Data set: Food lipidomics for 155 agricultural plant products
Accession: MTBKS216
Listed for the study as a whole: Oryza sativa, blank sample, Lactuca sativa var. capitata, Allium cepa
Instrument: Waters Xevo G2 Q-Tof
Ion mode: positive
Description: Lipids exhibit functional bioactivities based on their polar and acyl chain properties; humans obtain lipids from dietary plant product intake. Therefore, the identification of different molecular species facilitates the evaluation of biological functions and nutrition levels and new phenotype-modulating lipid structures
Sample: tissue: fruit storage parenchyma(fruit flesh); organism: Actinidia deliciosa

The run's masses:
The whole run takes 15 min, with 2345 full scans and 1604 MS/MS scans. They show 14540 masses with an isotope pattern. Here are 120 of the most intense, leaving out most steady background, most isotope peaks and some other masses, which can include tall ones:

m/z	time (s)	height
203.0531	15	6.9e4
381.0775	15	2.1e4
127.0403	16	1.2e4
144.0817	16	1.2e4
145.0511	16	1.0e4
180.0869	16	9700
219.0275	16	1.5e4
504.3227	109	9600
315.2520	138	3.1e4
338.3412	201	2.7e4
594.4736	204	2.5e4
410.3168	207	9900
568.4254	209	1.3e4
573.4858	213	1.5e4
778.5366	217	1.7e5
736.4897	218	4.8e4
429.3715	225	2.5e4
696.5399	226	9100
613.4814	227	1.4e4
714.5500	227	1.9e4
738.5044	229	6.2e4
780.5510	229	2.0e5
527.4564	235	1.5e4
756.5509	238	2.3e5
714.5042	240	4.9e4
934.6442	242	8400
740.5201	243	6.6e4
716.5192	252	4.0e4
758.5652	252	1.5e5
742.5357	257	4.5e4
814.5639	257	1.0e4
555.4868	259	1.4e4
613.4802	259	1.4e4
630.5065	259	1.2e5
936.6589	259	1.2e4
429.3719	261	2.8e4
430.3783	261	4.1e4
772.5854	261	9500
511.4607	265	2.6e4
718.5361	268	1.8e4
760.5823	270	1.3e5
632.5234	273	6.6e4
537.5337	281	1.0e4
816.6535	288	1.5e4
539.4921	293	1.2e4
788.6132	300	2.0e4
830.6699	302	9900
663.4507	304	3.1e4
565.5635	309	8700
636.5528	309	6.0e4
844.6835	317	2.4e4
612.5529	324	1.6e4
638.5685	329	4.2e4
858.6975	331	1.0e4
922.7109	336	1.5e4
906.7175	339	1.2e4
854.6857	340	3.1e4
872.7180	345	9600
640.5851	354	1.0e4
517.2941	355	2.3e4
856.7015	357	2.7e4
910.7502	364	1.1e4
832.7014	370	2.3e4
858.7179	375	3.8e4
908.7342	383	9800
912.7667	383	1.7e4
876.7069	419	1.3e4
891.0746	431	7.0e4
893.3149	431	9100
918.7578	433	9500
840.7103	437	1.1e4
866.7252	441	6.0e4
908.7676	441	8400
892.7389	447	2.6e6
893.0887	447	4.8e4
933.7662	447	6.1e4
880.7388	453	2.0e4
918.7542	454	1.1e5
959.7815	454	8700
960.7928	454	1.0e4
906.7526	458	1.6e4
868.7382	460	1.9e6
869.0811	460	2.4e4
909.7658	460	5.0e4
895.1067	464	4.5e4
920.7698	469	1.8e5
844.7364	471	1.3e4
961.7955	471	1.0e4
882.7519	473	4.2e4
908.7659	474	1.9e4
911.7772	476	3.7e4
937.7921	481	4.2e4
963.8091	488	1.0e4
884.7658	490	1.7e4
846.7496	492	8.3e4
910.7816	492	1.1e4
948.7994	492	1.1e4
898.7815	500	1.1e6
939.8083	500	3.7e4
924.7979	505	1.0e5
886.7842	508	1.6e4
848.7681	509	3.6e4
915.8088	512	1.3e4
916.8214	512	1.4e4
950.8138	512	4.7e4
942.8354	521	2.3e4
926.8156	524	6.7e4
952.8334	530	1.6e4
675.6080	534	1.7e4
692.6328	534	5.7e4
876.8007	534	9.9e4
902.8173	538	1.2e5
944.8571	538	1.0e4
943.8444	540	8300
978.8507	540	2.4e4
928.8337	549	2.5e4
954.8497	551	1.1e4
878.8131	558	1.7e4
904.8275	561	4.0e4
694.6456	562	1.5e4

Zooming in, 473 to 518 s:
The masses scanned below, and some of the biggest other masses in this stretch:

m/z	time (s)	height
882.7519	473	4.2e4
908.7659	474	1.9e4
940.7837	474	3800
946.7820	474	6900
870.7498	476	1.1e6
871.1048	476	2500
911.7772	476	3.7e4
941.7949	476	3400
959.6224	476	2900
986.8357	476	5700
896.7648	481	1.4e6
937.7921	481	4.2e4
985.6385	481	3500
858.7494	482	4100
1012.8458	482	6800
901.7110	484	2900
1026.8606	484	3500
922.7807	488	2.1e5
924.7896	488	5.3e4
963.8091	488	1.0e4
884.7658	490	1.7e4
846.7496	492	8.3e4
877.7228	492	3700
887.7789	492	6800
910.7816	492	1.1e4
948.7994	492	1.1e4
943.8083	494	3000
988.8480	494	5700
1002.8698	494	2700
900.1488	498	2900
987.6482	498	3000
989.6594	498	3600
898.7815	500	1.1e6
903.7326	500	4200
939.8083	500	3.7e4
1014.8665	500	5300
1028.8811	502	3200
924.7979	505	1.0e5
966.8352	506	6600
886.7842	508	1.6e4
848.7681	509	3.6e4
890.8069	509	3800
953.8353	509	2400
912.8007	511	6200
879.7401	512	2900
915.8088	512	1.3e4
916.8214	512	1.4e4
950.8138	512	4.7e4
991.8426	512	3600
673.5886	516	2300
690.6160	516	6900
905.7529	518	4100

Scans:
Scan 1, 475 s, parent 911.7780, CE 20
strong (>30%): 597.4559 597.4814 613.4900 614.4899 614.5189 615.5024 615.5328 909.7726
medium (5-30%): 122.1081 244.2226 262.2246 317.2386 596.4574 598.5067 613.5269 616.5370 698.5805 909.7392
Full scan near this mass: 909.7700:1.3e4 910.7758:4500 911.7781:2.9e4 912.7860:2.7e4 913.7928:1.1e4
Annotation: The ion is C57H103N2O6+. Another ion of the same compound would help confirm this. Confidence 0.92.
Annotated peaks:
615.5024 = C39H67O5+
614.5189 = C39H68NO4+
613.5269 = C39H69N2O3+
613.4900 = C38H65N2O4+
598.5067 = C35H68NO6+
597.4559 = C38H61O5+

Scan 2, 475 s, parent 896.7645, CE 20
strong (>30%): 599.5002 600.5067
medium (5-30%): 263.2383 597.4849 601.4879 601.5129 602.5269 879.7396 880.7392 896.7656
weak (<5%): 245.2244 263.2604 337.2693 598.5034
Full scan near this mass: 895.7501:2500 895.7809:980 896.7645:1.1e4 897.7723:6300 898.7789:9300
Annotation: Lipid: TG 54:6 (C57H98O6, [M+NH4]+). Only the total of carbons and double bonds is known.
Annotated peaks:
896.7656 = C57H102NO6+ (precursor)
880.7392 = C56H98NO6+ (loss of CH4)
879.7396 = C57H99O6+ (loss of NH3)
601.4879 = C38H65O5+
599.5002 = C39H67O4+
598.5034 = C35H68NO6+
597.4849 = C39H65O4+
263.2383 = C18H31O+
245.2244 = C18H29+

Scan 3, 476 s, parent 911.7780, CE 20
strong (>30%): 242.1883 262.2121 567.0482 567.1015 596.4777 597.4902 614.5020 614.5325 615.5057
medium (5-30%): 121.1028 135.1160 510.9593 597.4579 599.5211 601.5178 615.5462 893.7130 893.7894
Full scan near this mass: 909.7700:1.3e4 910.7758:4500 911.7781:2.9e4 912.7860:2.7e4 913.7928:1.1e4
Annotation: The ion is C57H103N2O6+. Another ion of the same compound would help confirm this. Confidence 0.94.
Annotated peaks:
615.5462 = C39H71N2O3+
615.5057 = C38H67N2O4+
614.5325 = C36H72NO6+
597.4902 = C39H65O4+
597.4579 = C37H61N2O4+

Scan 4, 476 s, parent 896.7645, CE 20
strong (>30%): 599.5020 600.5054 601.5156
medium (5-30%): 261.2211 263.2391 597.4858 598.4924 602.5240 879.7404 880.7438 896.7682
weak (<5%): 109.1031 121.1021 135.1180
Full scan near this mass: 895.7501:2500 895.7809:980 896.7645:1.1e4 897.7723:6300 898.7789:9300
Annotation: Lipid: TG 54:6 (C57H98O6, [M+NH4]+). Sum composition; the individual chains are not resolved.
Annotated peaks:
896.7682 = C57H102NO6+ (precursor)
880.7438 = C56H98NO6+ (loss of CH4)
879.7404 = C57H99O6+ (loss of NH3)
601.5156 = C39H69O4+
599.5020 = C39H67O4+
597.4858 = C39H65O4+
263.2391 = C18H31O+
261.2211 = C18H29O+

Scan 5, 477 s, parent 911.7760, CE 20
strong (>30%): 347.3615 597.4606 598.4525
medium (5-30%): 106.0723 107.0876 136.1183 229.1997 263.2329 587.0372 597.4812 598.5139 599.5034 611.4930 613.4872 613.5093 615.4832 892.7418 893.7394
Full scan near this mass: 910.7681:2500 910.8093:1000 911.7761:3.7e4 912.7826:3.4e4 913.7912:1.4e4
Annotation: The ion is C57H103N2O6+. Another ion of the same compound would help confirm this. Confidence 0.96.
Annotated peaks:
613.5093 = C35H69N2O6+
613.4872 = C39H65O5+
598.5139 = C39H68NO3+
598.4525 = C37H60NO5+
597.4812 = C34H65N2O6+
597.4606 = C37H61N2O4+
263.2329 = C13H31N2O3+

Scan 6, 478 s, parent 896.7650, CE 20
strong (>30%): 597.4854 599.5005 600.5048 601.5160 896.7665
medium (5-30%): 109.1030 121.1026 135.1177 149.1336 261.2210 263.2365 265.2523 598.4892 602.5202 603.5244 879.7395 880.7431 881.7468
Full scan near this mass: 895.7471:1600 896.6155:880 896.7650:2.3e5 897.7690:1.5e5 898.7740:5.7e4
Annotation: The ion is C57H102NO6+. Confidence 1.00. Likely class: Glycerolipids.
Annotated peaks:
896.7665 = C57H102NO6+ (precursor)
880.7431 = C56H98NO6+ (loss of CH4)
879.7395 = C57H99O6+ (loss of NH3)
601.5160 = C39H69O4+
599.5005 = C39H67O4+
597.4854 = C39H65O4+
265.2523 = C18H33O+
263.2365 = C18H31O+
261.2210 = C18H29O+
149.1336 = C11H17+

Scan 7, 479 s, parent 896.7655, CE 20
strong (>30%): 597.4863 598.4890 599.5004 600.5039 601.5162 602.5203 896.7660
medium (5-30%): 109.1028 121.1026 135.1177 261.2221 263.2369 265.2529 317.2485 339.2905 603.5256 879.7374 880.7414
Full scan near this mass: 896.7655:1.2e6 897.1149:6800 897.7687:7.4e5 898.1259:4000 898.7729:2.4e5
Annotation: The ion is C57H102NO6+. Confidence 1.00. Likely class: Glycerolipids.
Annotated peaks:
896.7660 = C57H102NO6+ (precursor)
880.7414 = C56H98NO6+ (loss of CH4)
879.7374 = C57H99O6+ (loss of NH3)
601.5162 = C39H69O4+
599.5004 = C39H67O4+
597.4863 = C39H65O4+
339.2905 = C21H39O3+
317.2485 = C21H33O2+
265.2529 = C18H33O+
263.2369 = C18H31O+
261.2221 = C18H29O+
109.1028 = C8H13+

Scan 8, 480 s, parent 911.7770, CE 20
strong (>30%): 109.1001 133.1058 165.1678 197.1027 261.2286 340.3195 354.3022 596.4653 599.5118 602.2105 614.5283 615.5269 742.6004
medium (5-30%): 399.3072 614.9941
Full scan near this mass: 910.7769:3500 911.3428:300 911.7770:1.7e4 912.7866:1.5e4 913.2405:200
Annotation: The ion is C57H103N2O6+. Another ion of the same compound would help confirm this. Confidence 0.97.
Annotated peaks:
742.6004 = C46H80NO6+
615.5269 = C35H71N2O6+
599.5118 = C38H67N2O3+
596.4653 = C38H62NO4+
354.3022 = C21H40NO3+
340.3195 = C21H42NO2+
197.1027 = C7H17O6+
109.1001 = C8H13+

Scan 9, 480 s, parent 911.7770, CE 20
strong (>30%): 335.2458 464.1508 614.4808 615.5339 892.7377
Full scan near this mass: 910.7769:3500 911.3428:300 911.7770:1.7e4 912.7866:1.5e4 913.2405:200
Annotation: The ion is C57H103N2O6+. Another ion of the same compound would help confirm this. Confidence 0.95.
Annotated peaks:
614.4808 = C38H64NO5+

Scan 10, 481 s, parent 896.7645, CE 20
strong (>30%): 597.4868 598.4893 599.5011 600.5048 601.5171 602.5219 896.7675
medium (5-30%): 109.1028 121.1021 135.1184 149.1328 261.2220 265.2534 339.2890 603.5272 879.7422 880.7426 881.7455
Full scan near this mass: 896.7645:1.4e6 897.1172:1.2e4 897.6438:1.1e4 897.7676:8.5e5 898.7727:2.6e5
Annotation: The ion is C57H102NO6+. Confidence 1.00. Likely class: Glycerolipids.
Annotated peaks:
896.7675 = C57H102NO6+ (precursor)
880.7426 = C56H98NO6+ (loss of CH4)
879.7422 = C57H99O6+ (loss of NH3)
601.5171 = C39H69O4+
599.5011 = C39H67O4+
597.4868 = C39H65O4+
339.2890 = C21H39O3+
265.2534 = C18H33O+
261.2220 = C18H29O+
149.1328 = C11H17+
109.1028 = C8H13+

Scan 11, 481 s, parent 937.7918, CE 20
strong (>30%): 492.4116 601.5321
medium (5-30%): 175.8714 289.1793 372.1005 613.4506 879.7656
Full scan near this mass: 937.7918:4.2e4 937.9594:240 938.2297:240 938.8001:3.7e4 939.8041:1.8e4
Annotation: The ion is C59H105N2O6+. Another ion of the same compound would help confirm this. Confidence 0.95.
Annotated peaks:
613.4506 = C38H61O6+
289.1793 = C18H25O3+

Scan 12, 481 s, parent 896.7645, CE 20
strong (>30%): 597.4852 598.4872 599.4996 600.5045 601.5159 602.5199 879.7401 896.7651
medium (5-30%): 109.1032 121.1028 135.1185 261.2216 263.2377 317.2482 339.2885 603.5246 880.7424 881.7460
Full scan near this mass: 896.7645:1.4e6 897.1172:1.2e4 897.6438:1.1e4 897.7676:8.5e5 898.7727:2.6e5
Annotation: The ion is C57H102NO6+. Confidence 1.00. Likely class: Glycerolipids.
Annotated peaks:
896.7651 = C57H102NO6+ (precursor)
880.7424 = C56H98NO6+ (loss of CH4)
879.7401 = C57H99O6+ (loss of NH3)
601.5159 = C39H69O4+
599.4996 = C39H67O4+
597.4852 = C39H65O4+
339.2885 = C21H39O3+
317.2482 = C21H33O2+
263.2377 = C18H31O+
261.2216 = C18H29O+

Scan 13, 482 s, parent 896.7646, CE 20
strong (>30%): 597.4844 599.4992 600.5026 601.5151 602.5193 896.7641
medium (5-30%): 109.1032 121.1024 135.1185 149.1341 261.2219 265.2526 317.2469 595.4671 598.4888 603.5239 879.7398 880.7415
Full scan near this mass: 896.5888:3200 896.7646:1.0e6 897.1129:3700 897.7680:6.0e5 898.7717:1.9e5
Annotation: The ion is C57H102NO6+. Confidence 1.00. Likely class: Glycerolipids.
Annotated peaks:
896.7641 = C57H102NO6+ (precursor)
880.7415 = C56H98NO6+ (loss of CH4)
879.7398 = C57H99O6+ (loss of NH3)
601.5151 = C39H69O4+
599.4992 = C39H67O4+
597.4844 = C39H65O4+
595.4671 = C39H63O4+
317.2469 = C21H33O2+
265.2526 = C18H33O+
261.2219 = C18H29O+
149.1341 = C11H17+

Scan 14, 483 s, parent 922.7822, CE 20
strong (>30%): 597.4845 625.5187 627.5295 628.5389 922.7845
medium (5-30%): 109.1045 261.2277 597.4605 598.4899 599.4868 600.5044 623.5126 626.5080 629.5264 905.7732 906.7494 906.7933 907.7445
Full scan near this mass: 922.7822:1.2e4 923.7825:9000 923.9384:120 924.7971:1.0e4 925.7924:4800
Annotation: The ion is C59H104NO6+. Confidence 0.96. Likely class: Glycerolipids.
Annotated peaks:
922.7845 = C59H104NO6+ (precursor)
906.7494 = C58H100NO6+ (loss of CH4)
627.5295 = C41H71O4+
626.5080 = C40H68NO4+
625.5187 = C41H69O4+
600.5044 = C38H66NO4+
597.4845 = C39H65O4+

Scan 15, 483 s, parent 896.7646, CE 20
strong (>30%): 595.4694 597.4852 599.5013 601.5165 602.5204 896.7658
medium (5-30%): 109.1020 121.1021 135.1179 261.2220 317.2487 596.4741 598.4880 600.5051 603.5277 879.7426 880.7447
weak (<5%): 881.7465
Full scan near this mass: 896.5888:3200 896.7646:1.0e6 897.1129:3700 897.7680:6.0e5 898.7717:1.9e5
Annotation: The ion is C57H102NO6+. Confidence 0.99. Likely class: Glycerolipids.
Annotated peaks:
896.7658 = C57H102NO6+ (precursor)
880.7447 = C56H98NO6+ (loss of CH4)
879.7426 = C57H99O6+ (loss of NH3)
601.5165 = C39H69O4+
599.5013 = C39H67O4+
597.4852 = C39H65O4+
595.4694 = C39H63O4+
317.2487 = C21H33O2+
261.2220 = C18H29O+
109.1020 = C8H13+

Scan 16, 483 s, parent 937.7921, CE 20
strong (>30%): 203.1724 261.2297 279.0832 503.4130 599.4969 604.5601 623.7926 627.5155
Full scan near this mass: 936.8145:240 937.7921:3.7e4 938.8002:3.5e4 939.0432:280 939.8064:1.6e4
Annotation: The ion is C59H105N2O6+. Another ion of the same compound would help confirm this. Confidence 0.94.
Annotated peaks:
627.5155 = C39H67N2O4+
599.4969 = C34H67N2O6+
503.4130 = C32H55O4+
279.0832 = C21H11O+

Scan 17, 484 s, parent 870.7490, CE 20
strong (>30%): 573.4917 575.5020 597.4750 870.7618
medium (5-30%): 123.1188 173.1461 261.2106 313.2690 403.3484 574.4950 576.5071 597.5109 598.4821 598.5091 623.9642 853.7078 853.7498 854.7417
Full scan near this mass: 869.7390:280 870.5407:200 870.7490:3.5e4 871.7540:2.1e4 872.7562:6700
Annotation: The ion is C55H100NO6+. Confidence 0.92. Likely class: Glycerolipids.
Annotated peaks:
870.7618 = C55H100NO6+ (precursor)
598.5091 = C35H68NO6+
598.4821 = C38H64NO4+
597.5109 = C36H69O6+
575.5020 = C37H67O4+
573.4917 = C37H65O4+

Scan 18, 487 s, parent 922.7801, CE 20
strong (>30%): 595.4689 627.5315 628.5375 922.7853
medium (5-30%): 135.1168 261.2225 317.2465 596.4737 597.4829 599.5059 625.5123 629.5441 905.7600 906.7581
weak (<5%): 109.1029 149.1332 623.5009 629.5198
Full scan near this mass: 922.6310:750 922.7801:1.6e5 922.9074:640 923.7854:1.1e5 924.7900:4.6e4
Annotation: The ion is C59H104NO6+. Confidence 1.00. Likely class: Glycerolipids.
Annotated peaks:
922.7853 = C59H104NO6+ (precursor)
906.7581 = C58H100NO6+ (loss of CH4)
905.7600 = C59H101O6+ (loss of NH3)
629.5441 = C41H73O4+
629.5198 = C40H69O5+
627.5315 = C41H71O4+
623.5009 = C41H67O4+
599.5059 = C39H67O4+
597.4829 = C39H65O4+
595.4689 = C39H63O4+
317.2465 = C21H33O2+
261.2225 = C18H29O+
149.1332 = C11H17+
109.1029 = C8H13+

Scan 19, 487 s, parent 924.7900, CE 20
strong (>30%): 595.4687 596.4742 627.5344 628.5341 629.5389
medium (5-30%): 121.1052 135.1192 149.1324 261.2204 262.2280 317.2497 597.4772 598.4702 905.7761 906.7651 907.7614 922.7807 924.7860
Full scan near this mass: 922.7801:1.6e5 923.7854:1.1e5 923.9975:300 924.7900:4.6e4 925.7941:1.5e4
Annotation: Best ion formula, uncertain: C59H104NO6+. The selected precursor is its M+2 isotope peak. Confidence 0.83.

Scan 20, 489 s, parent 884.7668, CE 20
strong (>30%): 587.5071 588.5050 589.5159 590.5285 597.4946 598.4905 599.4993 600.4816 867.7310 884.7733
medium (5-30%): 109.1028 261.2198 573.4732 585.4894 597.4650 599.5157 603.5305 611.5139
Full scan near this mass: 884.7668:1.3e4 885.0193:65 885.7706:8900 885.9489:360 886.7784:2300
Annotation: The ion is C56H102NO6+. Confidence 0.99. Likely class: Glycerolipids.
Annotated peaks:
884.7733 = C56H102NO6+ (precursor)
603.5305 = C39H71O4+
599.4993 = C39H67O4+
589.5159 = C38H69O4+
587.5071 = C38H67O4+
585.4894 = C38H65O4+
261.2198 = C18H29O+
109.1028 = C8H13+

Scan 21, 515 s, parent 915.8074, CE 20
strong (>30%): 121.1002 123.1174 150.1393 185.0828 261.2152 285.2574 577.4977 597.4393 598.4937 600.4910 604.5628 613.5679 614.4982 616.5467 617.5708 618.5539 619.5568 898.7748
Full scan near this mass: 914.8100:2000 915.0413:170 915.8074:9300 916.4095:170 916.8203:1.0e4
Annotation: The ion is C57H107N2O6+. Another ion of the same compound would help confirm this. Confidence 0.94.
Annotated peaks:
617.5708 = C37H77O6+
616.5467 = C36H74NO6+
613.5679 = C40H73N2O2+
604.5628 = C39H74NO3+
577.4977 = C35H65N2O4+
285.2574 = C21H33+
261.2152 = C13H29N2O3+
123.1174 = C9H15+

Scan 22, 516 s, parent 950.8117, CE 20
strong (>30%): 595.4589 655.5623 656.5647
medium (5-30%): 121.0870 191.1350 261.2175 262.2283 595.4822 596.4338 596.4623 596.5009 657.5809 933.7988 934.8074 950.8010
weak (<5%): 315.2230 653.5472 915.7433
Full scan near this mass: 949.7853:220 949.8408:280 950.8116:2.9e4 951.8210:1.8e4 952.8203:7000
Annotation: The ion is C61H108NO6+. Confidence 0.97. Likely class: Glycerolipids.
Annotated peaks:
933.7988 = C61H105O6+ (loss of NH3)
657.5809 = C43H77O4+
655.5623 = C43H75O4+
653.5472 = C43H73O4+
596.5009 = C39H66NO3+
596.4338 = C37H58NO5+

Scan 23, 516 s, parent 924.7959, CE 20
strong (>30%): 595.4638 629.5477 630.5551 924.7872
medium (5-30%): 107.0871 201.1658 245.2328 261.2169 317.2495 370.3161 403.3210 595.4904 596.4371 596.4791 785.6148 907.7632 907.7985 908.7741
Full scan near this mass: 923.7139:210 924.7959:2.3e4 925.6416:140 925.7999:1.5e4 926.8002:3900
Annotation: The ion is C59H106NO6+. Confidence 0.99. Likely class: Glycerolipids.
Annotated peaks:
908.7741 = C58H102NO6+ (loss of CH4)
629.5477 = C41H73O4+
595.4904 = C36H67O6+
403.3210 = C26H43O3+
317.2495 = C21H33O2+
201.1658 = C15H21+
107.0871 = C8H11+

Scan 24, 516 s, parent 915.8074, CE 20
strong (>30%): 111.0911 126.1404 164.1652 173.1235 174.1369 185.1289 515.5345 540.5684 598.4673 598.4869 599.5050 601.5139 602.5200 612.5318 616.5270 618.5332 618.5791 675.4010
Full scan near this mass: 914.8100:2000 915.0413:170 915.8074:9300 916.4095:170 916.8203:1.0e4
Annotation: The ion is C57H107N2O6+. Another ion of the same compound would help confirm this. Confidence 0.96.
Annotated peaks:
618.5791 = C40H76NO3+
616.5270 = C39H70NO4+
612.5318 = C40H70NO3+
540.5684 = C35H74NO2+
515.5345 = C35H67N2+
185.1289 = C9H17N2O2+
111.0911 = C6H11N2+

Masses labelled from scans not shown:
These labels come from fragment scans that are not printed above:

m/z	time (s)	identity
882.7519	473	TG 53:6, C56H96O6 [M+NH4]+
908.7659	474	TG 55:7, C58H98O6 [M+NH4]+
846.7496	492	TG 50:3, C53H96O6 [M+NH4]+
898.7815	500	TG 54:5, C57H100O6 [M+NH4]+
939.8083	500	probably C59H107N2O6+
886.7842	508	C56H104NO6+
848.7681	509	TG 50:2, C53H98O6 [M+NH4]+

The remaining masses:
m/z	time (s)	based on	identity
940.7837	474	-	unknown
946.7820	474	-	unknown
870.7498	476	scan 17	C55H100NO6+
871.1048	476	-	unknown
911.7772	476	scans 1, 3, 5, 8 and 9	probably C57H103N2O6+
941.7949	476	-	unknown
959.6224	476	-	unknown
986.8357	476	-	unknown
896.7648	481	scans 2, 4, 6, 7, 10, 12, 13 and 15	TG 54:6, C57H98O6 [M+NH4]+
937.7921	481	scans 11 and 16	probably C59H105N2O6+
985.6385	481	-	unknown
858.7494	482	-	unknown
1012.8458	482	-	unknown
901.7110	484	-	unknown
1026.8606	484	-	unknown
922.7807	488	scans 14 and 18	C59H104NO6+
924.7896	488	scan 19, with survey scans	probably an isotope peak of 922.7807
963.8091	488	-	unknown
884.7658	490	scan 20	C56H102NO6+
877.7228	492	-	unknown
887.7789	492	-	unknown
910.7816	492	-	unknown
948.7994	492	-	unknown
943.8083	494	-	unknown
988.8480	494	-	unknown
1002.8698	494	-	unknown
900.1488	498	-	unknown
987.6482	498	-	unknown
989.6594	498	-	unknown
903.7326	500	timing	probably [M+Na]+ of the molecule that gives 898.7815 (TG 54:5)
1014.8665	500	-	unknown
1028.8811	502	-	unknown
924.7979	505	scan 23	C59H106NO6+
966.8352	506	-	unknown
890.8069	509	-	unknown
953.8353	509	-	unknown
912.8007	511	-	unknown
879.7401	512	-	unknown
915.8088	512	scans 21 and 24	probably C57H107N2O6+
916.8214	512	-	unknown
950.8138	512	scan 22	C61H108NO6+
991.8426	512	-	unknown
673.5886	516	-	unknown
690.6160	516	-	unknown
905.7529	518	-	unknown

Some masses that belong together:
- At 500 s, 2 masses probably come from one molecule, TG 54:5 (C57H100O6): 898.7815 [M+NH4]+ and 903.7326 [M+Na]+.